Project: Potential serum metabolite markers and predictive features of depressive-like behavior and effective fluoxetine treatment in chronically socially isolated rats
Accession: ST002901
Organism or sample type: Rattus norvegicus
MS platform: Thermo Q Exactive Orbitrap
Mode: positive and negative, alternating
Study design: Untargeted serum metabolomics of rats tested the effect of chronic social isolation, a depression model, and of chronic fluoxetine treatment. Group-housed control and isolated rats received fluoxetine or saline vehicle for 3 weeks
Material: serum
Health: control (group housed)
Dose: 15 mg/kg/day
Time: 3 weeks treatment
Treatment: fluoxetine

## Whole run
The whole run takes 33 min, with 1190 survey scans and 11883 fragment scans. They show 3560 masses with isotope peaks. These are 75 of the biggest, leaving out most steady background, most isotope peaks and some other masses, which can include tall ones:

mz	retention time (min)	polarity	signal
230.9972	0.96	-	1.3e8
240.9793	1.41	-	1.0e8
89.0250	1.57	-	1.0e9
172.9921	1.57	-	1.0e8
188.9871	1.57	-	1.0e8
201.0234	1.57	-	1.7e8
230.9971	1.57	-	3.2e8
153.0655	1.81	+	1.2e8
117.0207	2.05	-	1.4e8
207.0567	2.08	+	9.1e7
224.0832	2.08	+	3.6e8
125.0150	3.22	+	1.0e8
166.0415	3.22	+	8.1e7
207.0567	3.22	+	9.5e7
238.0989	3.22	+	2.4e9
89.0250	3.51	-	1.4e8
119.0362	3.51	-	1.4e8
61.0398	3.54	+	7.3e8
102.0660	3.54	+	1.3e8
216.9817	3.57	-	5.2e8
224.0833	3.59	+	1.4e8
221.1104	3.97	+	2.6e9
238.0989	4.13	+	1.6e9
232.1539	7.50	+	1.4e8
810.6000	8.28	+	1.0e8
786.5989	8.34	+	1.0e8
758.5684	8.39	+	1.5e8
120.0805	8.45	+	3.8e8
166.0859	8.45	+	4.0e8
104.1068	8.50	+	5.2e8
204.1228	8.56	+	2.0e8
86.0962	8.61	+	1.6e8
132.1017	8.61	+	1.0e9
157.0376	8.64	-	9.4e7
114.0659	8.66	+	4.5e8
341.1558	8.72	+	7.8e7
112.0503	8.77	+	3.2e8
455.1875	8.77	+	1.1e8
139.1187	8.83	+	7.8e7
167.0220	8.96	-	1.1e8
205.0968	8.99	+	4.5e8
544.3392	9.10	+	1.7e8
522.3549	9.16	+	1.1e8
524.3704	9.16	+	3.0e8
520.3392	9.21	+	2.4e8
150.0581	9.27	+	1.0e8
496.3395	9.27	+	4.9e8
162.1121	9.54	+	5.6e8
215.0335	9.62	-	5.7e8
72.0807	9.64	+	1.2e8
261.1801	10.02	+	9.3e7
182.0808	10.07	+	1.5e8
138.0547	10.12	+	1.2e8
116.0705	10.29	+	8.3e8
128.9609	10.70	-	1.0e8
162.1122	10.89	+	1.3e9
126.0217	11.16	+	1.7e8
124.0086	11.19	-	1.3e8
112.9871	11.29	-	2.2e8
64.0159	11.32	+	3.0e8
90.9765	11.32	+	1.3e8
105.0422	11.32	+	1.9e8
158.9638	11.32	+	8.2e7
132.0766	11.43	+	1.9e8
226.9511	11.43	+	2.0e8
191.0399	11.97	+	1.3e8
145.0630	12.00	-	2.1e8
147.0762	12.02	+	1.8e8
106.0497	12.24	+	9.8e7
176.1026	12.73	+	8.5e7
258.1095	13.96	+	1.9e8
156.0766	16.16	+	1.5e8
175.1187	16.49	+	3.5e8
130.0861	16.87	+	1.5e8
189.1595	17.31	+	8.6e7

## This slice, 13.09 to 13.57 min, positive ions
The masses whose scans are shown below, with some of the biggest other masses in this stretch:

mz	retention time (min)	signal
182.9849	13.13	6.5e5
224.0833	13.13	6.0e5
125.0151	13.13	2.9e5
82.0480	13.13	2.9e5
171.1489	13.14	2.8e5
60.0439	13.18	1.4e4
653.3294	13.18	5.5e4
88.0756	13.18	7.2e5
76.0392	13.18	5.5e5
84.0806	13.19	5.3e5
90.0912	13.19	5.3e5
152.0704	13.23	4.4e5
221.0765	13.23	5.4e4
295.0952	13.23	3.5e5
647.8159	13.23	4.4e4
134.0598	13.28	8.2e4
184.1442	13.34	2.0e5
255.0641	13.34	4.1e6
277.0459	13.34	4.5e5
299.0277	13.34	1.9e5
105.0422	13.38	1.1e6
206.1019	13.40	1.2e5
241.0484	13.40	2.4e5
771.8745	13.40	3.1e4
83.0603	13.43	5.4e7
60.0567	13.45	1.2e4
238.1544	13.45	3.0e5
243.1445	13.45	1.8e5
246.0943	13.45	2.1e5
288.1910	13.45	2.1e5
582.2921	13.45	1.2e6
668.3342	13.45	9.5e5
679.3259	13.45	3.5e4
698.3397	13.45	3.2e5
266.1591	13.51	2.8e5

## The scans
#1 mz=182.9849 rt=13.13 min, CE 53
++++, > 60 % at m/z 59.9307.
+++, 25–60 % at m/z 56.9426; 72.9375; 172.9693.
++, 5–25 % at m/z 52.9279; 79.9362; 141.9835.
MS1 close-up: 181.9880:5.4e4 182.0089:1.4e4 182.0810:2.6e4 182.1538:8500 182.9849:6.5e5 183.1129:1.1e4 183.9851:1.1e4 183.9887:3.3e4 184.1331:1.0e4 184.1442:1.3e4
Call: Likely inorganic or metal-containing ion. Estimated probability 0.80.

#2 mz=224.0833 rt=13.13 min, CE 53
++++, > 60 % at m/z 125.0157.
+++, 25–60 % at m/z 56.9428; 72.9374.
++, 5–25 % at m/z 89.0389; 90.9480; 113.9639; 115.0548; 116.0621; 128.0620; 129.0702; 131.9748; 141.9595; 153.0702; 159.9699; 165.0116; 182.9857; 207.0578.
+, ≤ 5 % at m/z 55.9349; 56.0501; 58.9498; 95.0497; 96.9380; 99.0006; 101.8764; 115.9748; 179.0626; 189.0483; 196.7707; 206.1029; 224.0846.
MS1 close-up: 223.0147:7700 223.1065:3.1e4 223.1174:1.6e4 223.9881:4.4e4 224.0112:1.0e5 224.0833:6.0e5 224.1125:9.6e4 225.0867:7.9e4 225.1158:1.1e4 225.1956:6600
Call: Ion formula C12H15ClNO+; adduct and structure open. Much of the strong signal is not assigned to this ion.

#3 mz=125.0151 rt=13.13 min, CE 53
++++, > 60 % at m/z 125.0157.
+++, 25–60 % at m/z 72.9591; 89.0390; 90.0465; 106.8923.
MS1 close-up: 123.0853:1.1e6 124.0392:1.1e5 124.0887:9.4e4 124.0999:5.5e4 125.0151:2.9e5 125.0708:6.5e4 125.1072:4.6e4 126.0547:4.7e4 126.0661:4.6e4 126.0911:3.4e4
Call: Ion formula probably C7H6Cl+. Estimated probability 0.88.
Peak formulas, by exact mass: 89.0390 C7H5+ (loss of HCl); 90.0465 C7H6+•; 125.0157 precursor

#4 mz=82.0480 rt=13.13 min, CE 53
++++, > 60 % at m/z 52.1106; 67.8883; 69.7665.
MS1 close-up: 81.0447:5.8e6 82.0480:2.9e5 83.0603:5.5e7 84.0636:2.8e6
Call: Ion formula probably C4H5N2+. The selected precursor is its M+1 isotope peak.

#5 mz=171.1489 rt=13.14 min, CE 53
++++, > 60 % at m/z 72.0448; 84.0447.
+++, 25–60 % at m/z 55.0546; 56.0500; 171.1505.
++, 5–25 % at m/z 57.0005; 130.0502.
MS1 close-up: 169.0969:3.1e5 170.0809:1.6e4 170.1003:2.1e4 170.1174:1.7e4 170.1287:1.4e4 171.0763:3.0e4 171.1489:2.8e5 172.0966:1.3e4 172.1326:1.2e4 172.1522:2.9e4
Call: [M+H]+ of C9H18N2O; best candidate, uncertain: 3-Cyclohexyl-1,1-dimethylurea, CN(C)C(=O)NC1CCCCC1. Estimated probability 0.51.
Peak formulas, by exact mass: 55.0546 C4H7+; 56.0500 C3H6N+; 72.0448 C3H6NO+ (loss of C6H13N); 84.0447 C4H6NO+ (loss of C5H13N); 171.1505 precursor
Structure candidates for C9H18N2O [M+H]+, most likely first: 3-Cyclohexyl-1,1-dimethylurea, CN(C)C(=O)NC1CCCCC1 (0.51); none of these (0.49)

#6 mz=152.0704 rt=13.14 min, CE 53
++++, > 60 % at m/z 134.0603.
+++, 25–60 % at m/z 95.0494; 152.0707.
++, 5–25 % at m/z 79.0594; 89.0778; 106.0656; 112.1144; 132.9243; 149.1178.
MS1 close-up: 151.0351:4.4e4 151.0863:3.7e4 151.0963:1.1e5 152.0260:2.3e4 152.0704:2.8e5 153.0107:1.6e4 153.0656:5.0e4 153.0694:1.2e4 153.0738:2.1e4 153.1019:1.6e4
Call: Ion C8H10NO2+, likely [M+H]+ of C8H9NO2; structure open. Estimated probability 0.76.
Peak formulas, by exact mass: 95.0494 C6H7O+ (loss of C2H3NO); 106.0656 C7H8N+ (loss of CH2O2); 134.0603 C8H8NO+ (loss of H2O); 152.0707 precursor

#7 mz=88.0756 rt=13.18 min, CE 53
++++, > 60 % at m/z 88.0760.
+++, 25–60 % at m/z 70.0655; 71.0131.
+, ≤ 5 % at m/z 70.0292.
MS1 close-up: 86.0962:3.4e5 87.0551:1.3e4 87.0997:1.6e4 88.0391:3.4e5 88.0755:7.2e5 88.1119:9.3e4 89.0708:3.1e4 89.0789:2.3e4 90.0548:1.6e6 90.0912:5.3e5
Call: Ion C4H10NO+, likely [M+H]+ of C4H9NO; structure open.

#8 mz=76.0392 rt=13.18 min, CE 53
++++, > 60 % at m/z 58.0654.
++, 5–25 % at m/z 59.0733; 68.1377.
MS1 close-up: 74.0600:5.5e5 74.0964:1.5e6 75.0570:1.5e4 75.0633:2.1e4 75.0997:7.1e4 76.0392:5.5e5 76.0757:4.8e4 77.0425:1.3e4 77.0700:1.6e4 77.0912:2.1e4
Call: Ion formula C2H6NO2+; adduct and structure open. Much of the strong signal is not assigned to this ion.

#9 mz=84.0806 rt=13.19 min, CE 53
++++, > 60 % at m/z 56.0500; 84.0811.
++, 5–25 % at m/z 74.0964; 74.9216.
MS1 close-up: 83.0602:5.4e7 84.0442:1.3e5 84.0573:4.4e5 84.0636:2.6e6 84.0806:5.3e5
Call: Ion C5H10N+, likely [M+H]+ of C5H9N; structure open. Estimated probability 0.77. The spectrum may be mixed.
Peak formulas, by exact mass: 56.0500 C3H6N+ (loss of C2H4); 84.0811 precursor
Structure candidates for C5H9N [M+H]+, most likely first: Pentanenitrile, CCCCC#N (0.17); 2-Methylbutyronitrile, CCC(C)C#N (0.07); 1-methyl-1-azaspiro[2.2]pentane, CN1CC12CC2 (0.04); none of these (0.72)

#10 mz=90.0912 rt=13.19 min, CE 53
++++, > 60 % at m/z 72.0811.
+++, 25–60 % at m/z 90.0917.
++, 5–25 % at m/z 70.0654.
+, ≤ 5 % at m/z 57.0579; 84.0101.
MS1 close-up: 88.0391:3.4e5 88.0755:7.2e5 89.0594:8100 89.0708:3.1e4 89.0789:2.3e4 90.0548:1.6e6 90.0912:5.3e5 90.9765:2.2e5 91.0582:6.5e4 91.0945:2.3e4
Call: [M+H]+ of C4H11NO; best candidate, uncertain: Dimethylethanolamine, CN(C)CCO. Estimated probability 0.58. The spectrum may be mixed.
Peak formulas, by exact mass: 72.0811 C4H10N+ (loss of H2O); 90.0917 precursor
Structure candidates for C4H11NO [M+H]+, most likely first: Dimethylethanolamine, CN(C)CCO (0.58); none of these (0.42)

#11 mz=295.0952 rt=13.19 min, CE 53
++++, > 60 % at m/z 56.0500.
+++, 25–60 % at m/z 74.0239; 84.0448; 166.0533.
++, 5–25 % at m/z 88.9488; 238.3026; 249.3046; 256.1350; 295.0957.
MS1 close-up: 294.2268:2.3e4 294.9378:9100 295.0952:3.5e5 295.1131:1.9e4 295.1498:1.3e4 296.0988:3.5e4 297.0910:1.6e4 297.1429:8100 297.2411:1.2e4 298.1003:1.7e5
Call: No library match. Candidate ion formulas, none certain: C10H19N2O6S+, score 0.80; C13H16ClN4O2+, score 0.19. Top candidate: [M+H]+ of C10H18N2O6S. If C10H19N2O6S+: assigned ions: 166.0533 C5H12NO3S+, 84.0448 C4H6NO+, 74.0239 C2H4NO2+, 56.0500 C3H6N+. Precursor loses C5H7NO3 to 166.0533.

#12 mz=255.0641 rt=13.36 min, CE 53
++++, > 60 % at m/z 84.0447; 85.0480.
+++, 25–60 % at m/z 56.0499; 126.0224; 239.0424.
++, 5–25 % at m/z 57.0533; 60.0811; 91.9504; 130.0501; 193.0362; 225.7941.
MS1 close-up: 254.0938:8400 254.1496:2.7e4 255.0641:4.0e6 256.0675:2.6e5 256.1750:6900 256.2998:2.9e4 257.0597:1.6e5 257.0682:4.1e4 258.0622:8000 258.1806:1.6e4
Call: Ion formula C7H15N2O6S+; adduct and structure open.

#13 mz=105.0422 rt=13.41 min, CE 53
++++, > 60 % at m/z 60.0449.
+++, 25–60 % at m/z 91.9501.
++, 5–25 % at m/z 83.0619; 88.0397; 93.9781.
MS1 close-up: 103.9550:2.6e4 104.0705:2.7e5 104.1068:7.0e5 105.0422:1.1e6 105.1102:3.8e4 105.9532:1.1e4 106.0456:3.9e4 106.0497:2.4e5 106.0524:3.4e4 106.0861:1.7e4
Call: Ion formula probably C4H6N2Na+. Another ion of the same compound would help confirm this. Much of the strong signal is not assigned to this ion.

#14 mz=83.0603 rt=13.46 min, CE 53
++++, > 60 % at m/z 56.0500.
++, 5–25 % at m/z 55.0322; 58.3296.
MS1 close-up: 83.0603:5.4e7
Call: Ion C4H7N2+, likely [M+H]+ of C4H6N2; structure open. A better scan would help confirm this. Estimated probability 0.71.
Peak formulas, by exact mass: 56.0500 C3H6N+ (loss of HCN)
Structure candidates for C4H6N2 [M+H]+, most likely first: Fomepizole, Cc1cn[nH]c1 (0.33); 1-Methylimidazole, Cn1ccnc1 (0.11); 4-methylimidazole, Cc1cnc[nH]1 (0.05); none of these (0.51)

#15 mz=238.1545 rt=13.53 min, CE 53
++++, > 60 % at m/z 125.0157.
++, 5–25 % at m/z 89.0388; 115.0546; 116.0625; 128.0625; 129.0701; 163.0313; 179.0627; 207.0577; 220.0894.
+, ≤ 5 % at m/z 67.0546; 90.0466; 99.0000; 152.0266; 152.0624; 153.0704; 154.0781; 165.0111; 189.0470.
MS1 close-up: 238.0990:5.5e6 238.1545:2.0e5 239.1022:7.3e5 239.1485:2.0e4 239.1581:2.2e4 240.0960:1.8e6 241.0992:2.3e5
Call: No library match. No formula scored well. The spectrum may be mixed.

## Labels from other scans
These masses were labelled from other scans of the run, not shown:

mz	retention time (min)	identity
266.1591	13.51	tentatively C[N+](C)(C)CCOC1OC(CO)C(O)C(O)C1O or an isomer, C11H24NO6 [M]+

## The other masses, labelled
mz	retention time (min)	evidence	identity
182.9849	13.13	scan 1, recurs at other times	probably an inorganic or metal-containing ion (perhaps background, or a peak's tail)
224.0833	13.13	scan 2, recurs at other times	probably C12H15ClNO+ (the spectrum may be mixed) (perhaps background, or a peak's tail)
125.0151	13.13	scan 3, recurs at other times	tentatively C7H6Cl+ (perhaps background, or a peak's tail)
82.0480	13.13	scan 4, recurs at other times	perhaps an isotope peak of C4H5N2+ (perhaps background, or a peak's tail)
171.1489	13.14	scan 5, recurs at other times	tentatively 3-Cyclohexyl-1,1-dimethylurea, C9H18N2O [M+H]+ (perhaps background, or a peak's tail)
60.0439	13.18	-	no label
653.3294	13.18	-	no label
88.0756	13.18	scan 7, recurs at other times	probably C4H9NO [M+H]+ (perhaps background, or a peak's tail)
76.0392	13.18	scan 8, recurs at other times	probably C2H6NO2+ (the spectrum may be mixed) (perhaps background, or a peak's tail)
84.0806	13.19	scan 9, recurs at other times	probably C5H9N [M+H]+ (the spectrum may be mixed) (perhaps background, or a peak's tail)
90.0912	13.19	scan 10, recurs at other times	tentatively Dimethylethanolamine, C4H11NO [M+H]+ (the spectrum may be mixed) (perhaps background, or a peak's tail)
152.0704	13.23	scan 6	probably C8H9NO2 [M+H]+
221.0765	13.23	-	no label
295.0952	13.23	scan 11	no label
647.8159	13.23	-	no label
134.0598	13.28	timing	probably [M+H-H2O]+ of the molecule that gives 152.0704 (C8H9NO2)
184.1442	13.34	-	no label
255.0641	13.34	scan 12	probably C7H15N2O6S+, which with 277.0459 and 299.0277 fits [M+H]+ of C7H14N2O6S
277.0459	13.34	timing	probably [M+Na]+ of the molecule that gives 255.0641 (C7H14N2O6S)
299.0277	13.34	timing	probably [M+2Na-H]+ of the molecule that gives 255.0641 (C7H14N2O6S)
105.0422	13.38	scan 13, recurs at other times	tentatively C4H6N2Na+ (the spectrum may be mixed) (perhaps background, or a peak's tail)
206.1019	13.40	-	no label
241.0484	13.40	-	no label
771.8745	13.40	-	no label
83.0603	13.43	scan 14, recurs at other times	probably C4H6N2 [M+H]+ (perhaps background, or a peak's tail)
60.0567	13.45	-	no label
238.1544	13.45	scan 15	no label
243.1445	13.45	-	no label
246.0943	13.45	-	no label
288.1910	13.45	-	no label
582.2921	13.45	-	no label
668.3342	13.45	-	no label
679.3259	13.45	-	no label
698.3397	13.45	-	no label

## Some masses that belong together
- At 13.23 min, 2 masses probably come from one molecule, C8H9NO2: 152.0704 [M+H]+ and 134.0598 [M+H-H2O]+.
- At 13.34 min, 3 masses probably come from one molecule, C7H14N2O6S: 255.0641 [M+H]+, 277.0459 [M+Na]+ and 299.0277 [M+2Na-H]+.